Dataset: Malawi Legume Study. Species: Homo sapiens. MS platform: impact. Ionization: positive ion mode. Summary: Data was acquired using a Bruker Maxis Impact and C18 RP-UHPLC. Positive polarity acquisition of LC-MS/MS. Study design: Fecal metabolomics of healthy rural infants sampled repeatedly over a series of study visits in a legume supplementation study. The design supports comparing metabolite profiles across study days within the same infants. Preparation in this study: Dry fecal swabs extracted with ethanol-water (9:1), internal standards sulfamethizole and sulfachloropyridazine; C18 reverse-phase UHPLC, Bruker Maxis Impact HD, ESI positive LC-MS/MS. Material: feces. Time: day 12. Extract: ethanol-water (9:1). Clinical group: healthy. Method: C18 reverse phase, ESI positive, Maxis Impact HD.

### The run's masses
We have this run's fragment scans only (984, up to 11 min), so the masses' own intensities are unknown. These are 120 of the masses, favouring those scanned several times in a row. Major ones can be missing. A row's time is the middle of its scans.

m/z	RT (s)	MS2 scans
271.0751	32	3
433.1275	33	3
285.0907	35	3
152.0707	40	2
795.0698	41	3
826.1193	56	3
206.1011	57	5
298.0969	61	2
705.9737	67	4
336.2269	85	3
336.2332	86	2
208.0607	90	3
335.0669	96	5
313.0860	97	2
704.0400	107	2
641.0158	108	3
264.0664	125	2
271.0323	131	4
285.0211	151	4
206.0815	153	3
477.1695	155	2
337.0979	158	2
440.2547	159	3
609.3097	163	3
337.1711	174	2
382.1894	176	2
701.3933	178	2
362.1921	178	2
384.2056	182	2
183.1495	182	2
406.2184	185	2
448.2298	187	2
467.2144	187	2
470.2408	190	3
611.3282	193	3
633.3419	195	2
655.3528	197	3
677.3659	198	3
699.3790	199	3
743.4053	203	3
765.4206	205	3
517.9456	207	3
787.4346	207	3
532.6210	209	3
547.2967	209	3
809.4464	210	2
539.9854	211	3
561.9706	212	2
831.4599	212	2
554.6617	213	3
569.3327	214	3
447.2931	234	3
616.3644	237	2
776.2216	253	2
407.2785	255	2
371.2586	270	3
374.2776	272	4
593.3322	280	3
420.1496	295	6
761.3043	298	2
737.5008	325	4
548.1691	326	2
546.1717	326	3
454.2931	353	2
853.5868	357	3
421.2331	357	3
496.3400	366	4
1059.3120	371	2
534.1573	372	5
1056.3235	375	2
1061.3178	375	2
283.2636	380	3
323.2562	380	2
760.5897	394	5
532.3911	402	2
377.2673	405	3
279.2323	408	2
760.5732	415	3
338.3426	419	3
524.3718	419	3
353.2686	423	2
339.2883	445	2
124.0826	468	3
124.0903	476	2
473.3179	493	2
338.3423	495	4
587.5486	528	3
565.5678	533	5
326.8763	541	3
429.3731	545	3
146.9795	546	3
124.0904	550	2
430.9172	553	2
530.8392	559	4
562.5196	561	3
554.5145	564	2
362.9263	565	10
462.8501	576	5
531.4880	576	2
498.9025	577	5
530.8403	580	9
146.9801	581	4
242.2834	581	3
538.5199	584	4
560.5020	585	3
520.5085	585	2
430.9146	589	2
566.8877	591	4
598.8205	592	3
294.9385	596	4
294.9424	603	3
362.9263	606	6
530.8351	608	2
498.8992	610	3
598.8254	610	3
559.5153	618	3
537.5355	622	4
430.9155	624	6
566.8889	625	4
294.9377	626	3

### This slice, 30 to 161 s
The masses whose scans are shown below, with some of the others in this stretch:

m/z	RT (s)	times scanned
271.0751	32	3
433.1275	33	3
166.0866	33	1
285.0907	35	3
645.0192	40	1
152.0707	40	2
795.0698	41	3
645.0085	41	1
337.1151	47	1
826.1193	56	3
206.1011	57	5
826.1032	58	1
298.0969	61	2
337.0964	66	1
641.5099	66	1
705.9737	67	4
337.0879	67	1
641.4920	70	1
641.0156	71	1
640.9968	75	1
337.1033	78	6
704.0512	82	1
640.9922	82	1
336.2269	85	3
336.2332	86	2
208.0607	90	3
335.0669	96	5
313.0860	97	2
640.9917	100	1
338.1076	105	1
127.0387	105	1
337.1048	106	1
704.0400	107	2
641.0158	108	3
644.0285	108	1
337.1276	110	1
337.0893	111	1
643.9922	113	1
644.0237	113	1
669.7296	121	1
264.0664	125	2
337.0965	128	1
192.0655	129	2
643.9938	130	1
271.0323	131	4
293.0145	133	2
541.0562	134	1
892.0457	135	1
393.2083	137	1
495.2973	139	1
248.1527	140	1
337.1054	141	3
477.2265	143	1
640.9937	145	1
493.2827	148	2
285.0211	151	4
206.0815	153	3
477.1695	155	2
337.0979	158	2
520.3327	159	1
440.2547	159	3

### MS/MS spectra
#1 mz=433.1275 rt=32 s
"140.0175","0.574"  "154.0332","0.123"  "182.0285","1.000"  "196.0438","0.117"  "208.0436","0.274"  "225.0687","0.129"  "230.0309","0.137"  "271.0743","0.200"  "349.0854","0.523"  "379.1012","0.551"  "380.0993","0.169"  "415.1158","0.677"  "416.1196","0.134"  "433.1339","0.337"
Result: Neutral losses: H2O to 415.1158, C6H10O5 to 271.0743. Formula: undetermined. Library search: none.

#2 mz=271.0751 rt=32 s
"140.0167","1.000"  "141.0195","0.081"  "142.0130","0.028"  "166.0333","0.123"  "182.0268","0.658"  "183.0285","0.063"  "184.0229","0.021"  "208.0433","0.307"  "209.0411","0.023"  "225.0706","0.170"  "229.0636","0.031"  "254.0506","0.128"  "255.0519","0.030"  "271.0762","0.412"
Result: Likely 3-(Cystein-S-yl)paracetamol, CC(=O)Nc1ccc(O)c(SCC(N)C(=O)O)c1 (C11H14N2O4S, [M+H]+).
Ranked candidates for C11H14N2O4S [M+H]+:
  3-(Cystein-S-yl)paracetamol, CC(=O)Nc1ccc(O)c(SCC(N)C(=O)O)c1: 76%
  none of these: 24%
Fragment ions:
  140.0167 C6H6NOS+
  166.0333 C8H8NOS+
  182.0268 C8H8NO2S+ (*Sc1cc(NC(C)=O)ccc1O)
  208.0433 C10H10NO2S+ loss of CH5NO2
  225.0706 C10H13N2O2S+ loss of CH2O2
  271.0762 precursor

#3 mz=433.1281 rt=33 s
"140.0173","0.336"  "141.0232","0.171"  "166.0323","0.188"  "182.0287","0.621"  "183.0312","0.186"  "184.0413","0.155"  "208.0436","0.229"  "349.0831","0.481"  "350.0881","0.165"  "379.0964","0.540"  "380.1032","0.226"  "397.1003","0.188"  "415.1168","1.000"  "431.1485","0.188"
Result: Neutral losses: H2O to 415.1168, 3 H2O to 379.0964. Ranked ion formulas (unconfirmed): C17H25N2O9S+, score 0.15. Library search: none.

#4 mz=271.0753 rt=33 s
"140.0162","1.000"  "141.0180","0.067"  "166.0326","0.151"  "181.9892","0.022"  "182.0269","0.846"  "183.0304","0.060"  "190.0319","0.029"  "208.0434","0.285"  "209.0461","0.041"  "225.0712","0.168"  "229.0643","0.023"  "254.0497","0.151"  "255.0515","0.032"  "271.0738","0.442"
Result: Likely 3-(Cystein-S-yl)paracetamol, CC(=O)Nc1ccc(O)c(SCC(N)C(=O)O)c1 (C11H14N2O4S, [M+H]+). Class: Carboxylic acids and derivatives.
Ranked candidates for C11H14N2O4S [M+H]+:
  3-(Cystein-S-yl)paracetamol, CC(=O)Nc1ccc(O)c(SCC(N)C(=O)O)c1: 76%
  none of these: 24%
Fragment ions:
  140.0162 C6H6NOS+
  166.0326 C8H8NOS+
  182.0269 C8H8NO2S+ (*Sc1cc(NC(C)=O)ccc1O)
  208.0434 C10H10NO2S+ loss of CH5NO2
  225.0712 C10H13N2O2S+ loss of CH2O2
  254.0497 C11H12NO4S+ loss of NH3
  271.0738 precursor

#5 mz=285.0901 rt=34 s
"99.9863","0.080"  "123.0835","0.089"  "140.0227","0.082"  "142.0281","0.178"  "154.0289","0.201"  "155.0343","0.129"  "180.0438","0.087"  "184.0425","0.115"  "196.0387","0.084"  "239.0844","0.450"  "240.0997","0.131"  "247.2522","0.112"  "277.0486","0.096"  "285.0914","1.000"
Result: Likely formula C12H16N2O4S ([M+H]+, ion C12H17N2O4S+). Class: Carboxylic acids and derivatives. This scan alone may not settle the call.
Ranked candidates for C12H16N2O4S [M+H]+:
  CC(=O)Nc1ccc(O)c(SCCC(N)C(=O)O)c1 (in silico): 16%
  none of these: 84%
Fragment ions:
  99.9863 C3H2NOS+
  155.0343 C7H7O4+
  184.0425 C8H10NO2S+
  239.0844 C11H15N2O2S+ loss of CH2O2
  285.0914 precursor

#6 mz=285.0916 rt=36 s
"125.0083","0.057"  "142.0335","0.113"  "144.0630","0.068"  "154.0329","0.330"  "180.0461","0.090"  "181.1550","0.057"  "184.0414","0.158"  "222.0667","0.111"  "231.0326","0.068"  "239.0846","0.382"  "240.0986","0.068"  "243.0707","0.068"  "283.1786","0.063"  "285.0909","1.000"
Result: Likely formula C12H16N2O4S ([M+H]+, ion C12H17N2O4S+). This scan alone may not settle the call.
Ranked candidates for C12H16N2O4S [M+H]+:
  CC(=O)Nc1ccc(O)c(SCCC(N)C(=O)O)c1 (in silico): 16%
  none of these: 84%
Fragment ions:
  142.0335 C6H8NOS+
  154.0329 C7H8NOS+
  184.0414 C8H10NO2S+
  239.0846 C11H15N2O2S+ loss of CH2O2
  285.0909 precursor

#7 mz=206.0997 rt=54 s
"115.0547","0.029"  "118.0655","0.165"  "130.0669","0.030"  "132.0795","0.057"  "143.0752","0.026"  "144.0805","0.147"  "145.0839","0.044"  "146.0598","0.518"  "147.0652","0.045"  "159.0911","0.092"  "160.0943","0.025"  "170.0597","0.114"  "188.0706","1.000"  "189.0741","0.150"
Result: Low-mass fragments fit 144.0805 C10H10N+, 118.0655 C8H8N+. Formula: undetermined. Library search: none.

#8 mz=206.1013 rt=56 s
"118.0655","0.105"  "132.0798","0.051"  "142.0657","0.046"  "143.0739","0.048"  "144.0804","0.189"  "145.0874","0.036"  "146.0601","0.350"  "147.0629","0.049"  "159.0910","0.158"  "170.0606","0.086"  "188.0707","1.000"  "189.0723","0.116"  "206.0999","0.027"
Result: Low-mass fragments fit 144.0804 C10H10N+, 118.0655 C8H8N+. Formula: undetermined. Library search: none.

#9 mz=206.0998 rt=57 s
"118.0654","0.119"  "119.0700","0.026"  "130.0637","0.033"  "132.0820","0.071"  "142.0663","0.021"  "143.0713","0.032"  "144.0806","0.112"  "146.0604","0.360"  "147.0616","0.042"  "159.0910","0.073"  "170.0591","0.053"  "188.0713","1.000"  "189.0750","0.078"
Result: Low-mass fragments fit 144.0806 C10H10N+, 132.0820 C9H10N+, 118.0654 C8H8N+. Formula: undetermined. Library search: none.

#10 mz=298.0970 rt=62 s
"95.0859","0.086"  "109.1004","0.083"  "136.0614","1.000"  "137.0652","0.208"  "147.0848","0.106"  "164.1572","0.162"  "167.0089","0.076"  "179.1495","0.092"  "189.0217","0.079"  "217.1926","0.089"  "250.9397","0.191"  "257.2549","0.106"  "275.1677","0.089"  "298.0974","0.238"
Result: [M+H]+ of C11H15N5O3S; a weak lead is 5'-methylthioadenosine, CSCC1OC(n2cnc3c(N)ncnc32)C(O)C1O or something close to it. This scan alone may not settle the call.
Ranked candidates for C11H15N5O3S [M+H]+:
  5'-methylthioadenosine, CSCC1OC(n2cnc3c(N)ncnc32)C(O)C1O: 25%
  CC1(n2cnc3c(N)ncnc32)OC(CO)C(O)C1S: 3%
  none of these: 72%
Fragment ions:
  95.0859 C7H11+
  109.1004 C8H13+
  136.0614 C5H6N5+
  189.0217 C8H5N4S+
  298.0974 precursor

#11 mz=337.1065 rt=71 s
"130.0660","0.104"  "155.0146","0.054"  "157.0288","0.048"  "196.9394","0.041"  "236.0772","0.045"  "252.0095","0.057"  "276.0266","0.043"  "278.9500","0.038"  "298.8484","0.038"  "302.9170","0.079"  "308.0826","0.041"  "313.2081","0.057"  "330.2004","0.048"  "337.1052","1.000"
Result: The ion is C18H18NaO5+. This ion alone may not settle the call.

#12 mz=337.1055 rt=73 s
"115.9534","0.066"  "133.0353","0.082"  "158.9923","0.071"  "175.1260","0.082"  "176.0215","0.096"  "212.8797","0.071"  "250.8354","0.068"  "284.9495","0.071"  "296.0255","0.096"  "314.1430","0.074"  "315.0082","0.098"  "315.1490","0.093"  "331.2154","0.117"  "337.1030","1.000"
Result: Ion formula probably C18H18NaO5+. This ion alone may not settle the call.

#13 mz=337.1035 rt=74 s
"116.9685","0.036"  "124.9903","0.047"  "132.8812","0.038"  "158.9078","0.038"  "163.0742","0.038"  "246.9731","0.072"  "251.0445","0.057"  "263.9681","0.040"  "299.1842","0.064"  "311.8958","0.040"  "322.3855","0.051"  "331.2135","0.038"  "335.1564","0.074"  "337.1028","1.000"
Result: Ion formula probably C18H18NaO5+. This ion alone may not settle the call.

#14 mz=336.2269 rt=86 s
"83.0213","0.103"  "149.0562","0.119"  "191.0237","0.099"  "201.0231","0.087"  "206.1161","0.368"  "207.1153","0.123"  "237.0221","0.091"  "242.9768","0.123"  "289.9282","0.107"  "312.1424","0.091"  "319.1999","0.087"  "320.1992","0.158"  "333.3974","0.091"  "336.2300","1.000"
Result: The ion is C18H30N3O3+. This scan alone may not settle the call.

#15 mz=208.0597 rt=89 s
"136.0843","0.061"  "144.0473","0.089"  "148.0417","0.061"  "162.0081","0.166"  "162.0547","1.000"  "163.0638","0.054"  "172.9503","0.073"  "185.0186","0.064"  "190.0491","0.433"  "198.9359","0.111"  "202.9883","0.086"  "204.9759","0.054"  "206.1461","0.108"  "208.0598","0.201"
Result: Likely formula C10H9NO4 ([M+H]+, ion C10H10NO4+). This scan alone may not settle the call.
Fragment ions:
  162.0547 C9H8NO2+ loss of CH2O2
  190.0491 C10H8NO3+ loss of H2O
  208.0598 precursor

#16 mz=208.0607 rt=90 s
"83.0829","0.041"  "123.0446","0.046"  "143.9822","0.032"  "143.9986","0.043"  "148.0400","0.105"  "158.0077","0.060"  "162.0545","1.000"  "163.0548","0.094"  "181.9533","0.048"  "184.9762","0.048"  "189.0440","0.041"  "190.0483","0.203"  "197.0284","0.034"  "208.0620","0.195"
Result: Likely formula C10H9NO4 ([M+H]+, ion C10H10NO4+). This scan alone may not settle the call.
Ranked candidates for C10H9NO4 [M+H]+:
  2-(6-hydroxy-2-oxo-1,3-dihydroindol-3-yl)acetic acid, O=C(O)CC1C(=O)Nc2cc(O)ccc21: 14%
  2-(5-hydroxy-2-oxo-1,3-dihydroindol-3-yl)acetic acid, O=C(O)CC1C(=O)Nc2ccc(O)cc21 (in silico): 5%
  none of these: 81%
Fragment ions:
  123.0446 C7H7O2+ loss of C3H3NO2
  148.0400 C8H6NO2+ loss of C2H4O2
  162.0545 C9H8NO2+ loss of CH2O2
  208.0620 precursor

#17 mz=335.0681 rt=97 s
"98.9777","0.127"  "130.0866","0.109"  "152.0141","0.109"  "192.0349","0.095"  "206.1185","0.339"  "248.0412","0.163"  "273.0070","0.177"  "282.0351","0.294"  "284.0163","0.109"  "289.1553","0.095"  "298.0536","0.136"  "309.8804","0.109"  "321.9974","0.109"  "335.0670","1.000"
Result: Tentatively Acetaminophen mercapturate, CC(=O)Nc1ccc(O)c(SCC(NC(C)=O)C(=O)O)c1 (C13H16N2O5S, [M+Na]+). Class: Carboxylic acids and derivatives. This ion alone may not settle the call.
Fragment ions:
  130.0866 C6H12NO2+
  206.1185 C12H16NO2+
  335.0670 precursor

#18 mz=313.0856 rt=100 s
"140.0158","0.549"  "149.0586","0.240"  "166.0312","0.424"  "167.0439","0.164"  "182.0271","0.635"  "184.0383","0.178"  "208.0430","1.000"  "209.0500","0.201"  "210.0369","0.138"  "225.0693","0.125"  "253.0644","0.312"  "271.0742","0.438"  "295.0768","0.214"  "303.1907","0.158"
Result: Comes out with scan 17, and the two masses fit one molecule, C13H16N2O5S, as [M+Na]+ there and [M+H]+ here. Likely Acetaminophen mercapturate, CC(=O)Nc1ccc(O)c(SCC(NC(C)=O)C(=O)O)c1 (C13H16N2O5S, [M+H]+). Class: Carboxylic acids and derivatives.
Ranked candidates for C13H16N2O5S [M+H]+:
  Acetaminophen mercapturate, CC(=O)Nc1ccc(O)c(SCC(NC(C)=O)C(=O)O)c1: 71%
  none of these: 29%
Fragment ions:
  140.0158 C6H6NOS+
  149.0586 C9H9O2+
  166.0312 C8H8NOS+
  167.0439 C7H7N2O3+
  182.0271 C8H8NO2S+ (*Sc1cc(NC(C)=O)ccc1O)
  184.0383 C11H6NO2+
  208.0430 C10H10NO2S+
  225.0693 C10H13N2O2S+ loss of C3H4O3
  253.0644 C11H13N2O3S+ loss of C2H4O2
  271.0742 C11H15N2O4S+ loss of C2H2O
  295.0768 C13H15N2O4S+ loss of H2O

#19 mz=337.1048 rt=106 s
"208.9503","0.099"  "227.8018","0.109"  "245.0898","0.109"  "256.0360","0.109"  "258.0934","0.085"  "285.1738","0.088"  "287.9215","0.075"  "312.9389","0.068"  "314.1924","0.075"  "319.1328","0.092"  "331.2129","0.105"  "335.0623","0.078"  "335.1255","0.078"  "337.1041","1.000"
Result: Ion formula probably C18H18NaO5+. This ion alone may not settle the call.

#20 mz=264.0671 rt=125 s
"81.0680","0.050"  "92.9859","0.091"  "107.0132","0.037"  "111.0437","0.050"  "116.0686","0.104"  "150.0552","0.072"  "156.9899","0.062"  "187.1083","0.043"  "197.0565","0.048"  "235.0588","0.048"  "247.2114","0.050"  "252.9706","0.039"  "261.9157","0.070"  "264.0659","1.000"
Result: The ion is C11H15NNaO3S+. This ion alone may not settle the call.

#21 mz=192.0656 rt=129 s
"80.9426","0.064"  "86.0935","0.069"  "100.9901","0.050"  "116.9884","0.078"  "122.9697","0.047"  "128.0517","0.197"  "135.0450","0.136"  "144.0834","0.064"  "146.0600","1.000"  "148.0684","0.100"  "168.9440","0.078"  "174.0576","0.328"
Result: Tentatively (2-oxo-2,3-dihydro-1H-indol-3-yl)acetic acid, O=C(O)CC1C(O)=Nc2ccccc21 (C10H9NO3, [M+H]+). This scan alone may not settle the call.
Ranked candidates for C10H9NO3 [M+H]+:
  (2-oxo-2,3-dihydro-1H-indol-3-yl)acetic acid, O=C(O)CC1C(O)=Nc2ccccc21: 57%
  5-hydroxyindole-3-acetic acid, O=C(O)Cc1c[nH]c2ccc(O)cc12: 4%
  none of these: 39%
Fragment ions:
  135.0450 C8H7O2+ loss of C2H3NO
  146.0600 C9H8NO+ loss of CH2O2

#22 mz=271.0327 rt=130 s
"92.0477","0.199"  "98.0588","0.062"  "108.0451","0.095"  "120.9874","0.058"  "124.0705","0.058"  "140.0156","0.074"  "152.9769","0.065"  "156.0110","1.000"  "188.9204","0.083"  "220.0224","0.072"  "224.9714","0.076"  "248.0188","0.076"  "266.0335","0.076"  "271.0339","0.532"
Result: Tentatively sulfamethizole, Cc1nnc(NS(=O)(=O)c2ccc(N)cc2)s1 (C9H10N4O2S2, [M+H]+). Class: Benzene and substituted derivatives.
Ranked candidates for C9H10N4O2S2 [M+H]+:
  sulfamethizole, Cc1nnc(NS(=O)(=O)c2ccc(N)cc2)s1: 56%
  none of these: 44%
Fragment ions:
  108.0451 C6H6NO+
  140.0156 C6H6NOS+
  156.0110 C6H6NO2S+
  271.0339 precursor

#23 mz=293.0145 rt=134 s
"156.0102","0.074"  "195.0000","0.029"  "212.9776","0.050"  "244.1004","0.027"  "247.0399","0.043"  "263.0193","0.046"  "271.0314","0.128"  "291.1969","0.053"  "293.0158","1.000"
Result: Comes out with scan 22, and the two masses fit one molecule, C9H10N4O2S2, as [M+H]+ there and [M+Na]+ here. That would make the ion C9H10N4NaO2S2+.

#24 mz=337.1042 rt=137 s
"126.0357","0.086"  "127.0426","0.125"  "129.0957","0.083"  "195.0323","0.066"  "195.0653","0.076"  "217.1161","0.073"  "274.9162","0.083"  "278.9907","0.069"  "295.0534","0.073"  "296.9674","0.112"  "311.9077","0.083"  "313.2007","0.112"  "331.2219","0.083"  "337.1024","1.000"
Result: Ion formula probably C18H18NaO5+. This ion alone may not settle the call.

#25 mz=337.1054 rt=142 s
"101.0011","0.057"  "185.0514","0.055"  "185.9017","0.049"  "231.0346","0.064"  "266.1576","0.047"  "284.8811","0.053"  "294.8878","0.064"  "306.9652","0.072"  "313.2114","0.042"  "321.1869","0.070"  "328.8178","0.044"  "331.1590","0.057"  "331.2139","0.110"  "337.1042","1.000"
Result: Ion formula probably C18H18NaO5+. This ion alone may not settle the call.

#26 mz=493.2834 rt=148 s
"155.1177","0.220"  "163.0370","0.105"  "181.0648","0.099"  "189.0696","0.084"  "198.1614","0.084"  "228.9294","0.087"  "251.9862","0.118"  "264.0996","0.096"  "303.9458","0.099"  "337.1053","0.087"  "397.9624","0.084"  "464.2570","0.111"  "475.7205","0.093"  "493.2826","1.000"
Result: The ion is C28H37N4O4+. This scan alone may not settle the call.

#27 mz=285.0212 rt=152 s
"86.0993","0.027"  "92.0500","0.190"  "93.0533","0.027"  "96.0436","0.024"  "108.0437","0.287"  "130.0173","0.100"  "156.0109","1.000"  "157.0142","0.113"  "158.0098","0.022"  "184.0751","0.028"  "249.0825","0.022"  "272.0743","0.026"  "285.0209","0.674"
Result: Likely Sulfachloropyridazine, Nc1ccc(S(=O)(=O)Nc2ccc(Cl)nn2)cc1 (C10H9ClN4O2S, [M+H]+). Class: Benzene and substituted derivatives.
Ranked candidates for C10H9ClN4O2S [M+H]+:
  Sulfachloropyridazine, Nc1ccc(S(=O)(=O)Nc2ccc(Cl)nn2)cc1: 89%
  Sulfaclozine, Nc1ccc(S(=O)(=O)Nc2cncc(Cl)n2)cc1: 4%
  none of these: 7%
Fragment ions:
  92.0500 C6H6N+ (*c1ccc(N)cc1)
  108.0437 C6H6NO+
  130.0173 C4H5ClN3+ (*Nc1ccc(Cl)nn1)
  156.0109 C6H6NO2S+ (*S(=O)(=O)c1ccc(N)cc1)
  285.0209 precursor

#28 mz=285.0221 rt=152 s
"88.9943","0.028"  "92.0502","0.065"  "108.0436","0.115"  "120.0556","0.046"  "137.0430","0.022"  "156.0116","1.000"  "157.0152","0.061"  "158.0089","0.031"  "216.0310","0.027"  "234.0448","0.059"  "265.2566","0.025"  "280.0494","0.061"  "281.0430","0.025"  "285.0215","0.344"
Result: Likely Sulfachloropyridazine, Nc1ccc(S(=O)(=O)Nc2ccc(Cl)nn2)cc1 (C10H9ClN4O2S, [M+H]+). Class: Benzene and substituted derivatives.
Ranked candidates for C10H9ClN4O2S [M+H]+:
  Sulfachloropyridazine, Nc1ccc(S(=O)(=O)Nc2ccc(Cl)nn2)cc1: 76%
  Sulfaclozine, Nc1ccc(S(=O)(=O)Nc2cncc(Cl)n2)cc1: 11%
  none of these: 13%
Fragment ions:
  92.0502 C6H6N+ (*c1ccc(N)cc1)
  108.0436 C6H6NO+
  120.0556 C6H6N3+
  156.0116 C6H6NO2S+ (*S(=O)(=O)c1ccc(N)cc1)
  285.0215 precursor

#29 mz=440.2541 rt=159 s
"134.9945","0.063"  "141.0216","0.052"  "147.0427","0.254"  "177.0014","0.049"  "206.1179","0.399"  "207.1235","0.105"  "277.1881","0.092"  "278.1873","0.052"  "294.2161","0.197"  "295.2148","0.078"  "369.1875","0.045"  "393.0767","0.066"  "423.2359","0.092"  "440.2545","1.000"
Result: Likely formula C25H33N3O4 ([M+H]+, ion C25H34N3O4+).
Ranked candidates for C25H33N3O4 [M+H]+:
  O=C(C=Cc1ccc(O)cc1)NCCCCNCCCNC(=O)CCc1ccc(O)cc1 (in silico): 16%
  O=C(C=Cc1ccc(O)cc1)NCCCNCCCCNC(=O)CCc1ccc(O)cc1 (in silico): 4%
  none of these: 80%
Fragment ions:
  206.1179 C12H16NO2+
  278.1873 C15H24N3O2+
  294.2161 C16H28N3O2+
  440.2545 precursor

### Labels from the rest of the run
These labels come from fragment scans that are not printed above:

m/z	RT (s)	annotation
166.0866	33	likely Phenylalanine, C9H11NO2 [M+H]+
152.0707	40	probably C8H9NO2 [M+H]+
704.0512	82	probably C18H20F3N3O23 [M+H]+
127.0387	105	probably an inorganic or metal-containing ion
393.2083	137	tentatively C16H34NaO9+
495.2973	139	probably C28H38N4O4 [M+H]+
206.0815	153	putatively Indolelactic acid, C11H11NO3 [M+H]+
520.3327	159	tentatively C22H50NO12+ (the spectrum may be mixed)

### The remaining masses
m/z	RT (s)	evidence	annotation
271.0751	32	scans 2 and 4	likely 3-(Cystein-S-yl)paracetamol, C11H14N2O4S [M+H]+
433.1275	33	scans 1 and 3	unassigned
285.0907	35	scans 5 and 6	probably C12H16N2O4S [M+H]+
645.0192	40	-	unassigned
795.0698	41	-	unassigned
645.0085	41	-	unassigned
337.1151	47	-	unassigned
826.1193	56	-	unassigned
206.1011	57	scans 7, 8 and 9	unassigned
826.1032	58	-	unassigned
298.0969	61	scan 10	tentatively 5'-methylthioadenosine or an isomer, C11H15N5O3S [M+H]+
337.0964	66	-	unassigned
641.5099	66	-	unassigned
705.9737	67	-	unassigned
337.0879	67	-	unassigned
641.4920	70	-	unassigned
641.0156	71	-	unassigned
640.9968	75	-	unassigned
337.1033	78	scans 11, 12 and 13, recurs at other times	probably C18H18NaO5+ (perhaps background, or a peak's tail)
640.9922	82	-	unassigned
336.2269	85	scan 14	probably C18H30N3O3+
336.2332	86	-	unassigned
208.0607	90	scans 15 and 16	probably C10H9NO4 [M+H]+
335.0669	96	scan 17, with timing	probably [M+Na]+ of the molecule that gives 313.0860 (likely Acetaminophen mercapturate)
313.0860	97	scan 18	likely Acetaminophen mercapturate, C13H16N2O5S [M+H]+
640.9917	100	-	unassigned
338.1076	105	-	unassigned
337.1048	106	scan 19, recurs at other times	tentatively C18H18NaO5+ (perhaps background, or a peak's tail)
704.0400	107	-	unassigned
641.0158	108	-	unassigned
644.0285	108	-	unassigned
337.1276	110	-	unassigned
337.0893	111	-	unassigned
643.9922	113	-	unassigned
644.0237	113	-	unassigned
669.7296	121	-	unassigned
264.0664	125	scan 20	probably C11H15NNaO3S+
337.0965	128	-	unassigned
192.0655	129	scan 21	tentatively (2-oxo-2,3-dihydro-1H-indol-3-yl)acetic acid, C10H9NO3 [M+H]+
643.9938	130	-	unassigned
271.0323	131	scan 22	tentatively sulfamethizole, C9H10N4O2S2 [M+H]+, often an added standard
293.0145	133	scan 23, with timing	probably [M+Na]+ of the molecule that gives 271.0323 (tentatively sulfamethizole), often an added standard
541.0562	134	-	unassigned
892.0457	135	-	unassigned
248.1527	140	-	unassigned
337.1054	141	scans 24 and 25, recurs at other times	tentatively C18H18NaO5+ (perhaps background, or a peak's tail)
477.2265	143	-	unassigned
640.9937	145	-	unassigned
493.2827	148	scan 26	probably C28H37N4O4+
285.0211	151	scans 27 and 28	likely Sulfachloropyridazine, C10H9ClN4O2S [M+H]+, often an added standard
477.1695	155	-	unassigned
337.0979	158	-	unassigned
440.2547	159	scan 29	probably C25H33N3O4 [M+H]+

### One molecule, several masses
- At 97 s, 2 masses probably come from one molecule, likely Acetaminophen mercapturate (C13H16N2O5S): 313.0860 [M+H]+ and 335.0669 [M+Na]+.
- At 131 s, 2 masses probably come from one molecule, tentatively sulfamethizole (C9H10N4O2S2), often an added standard: 271.0323 [M+H]+ and 293.0145 [M+Na]+.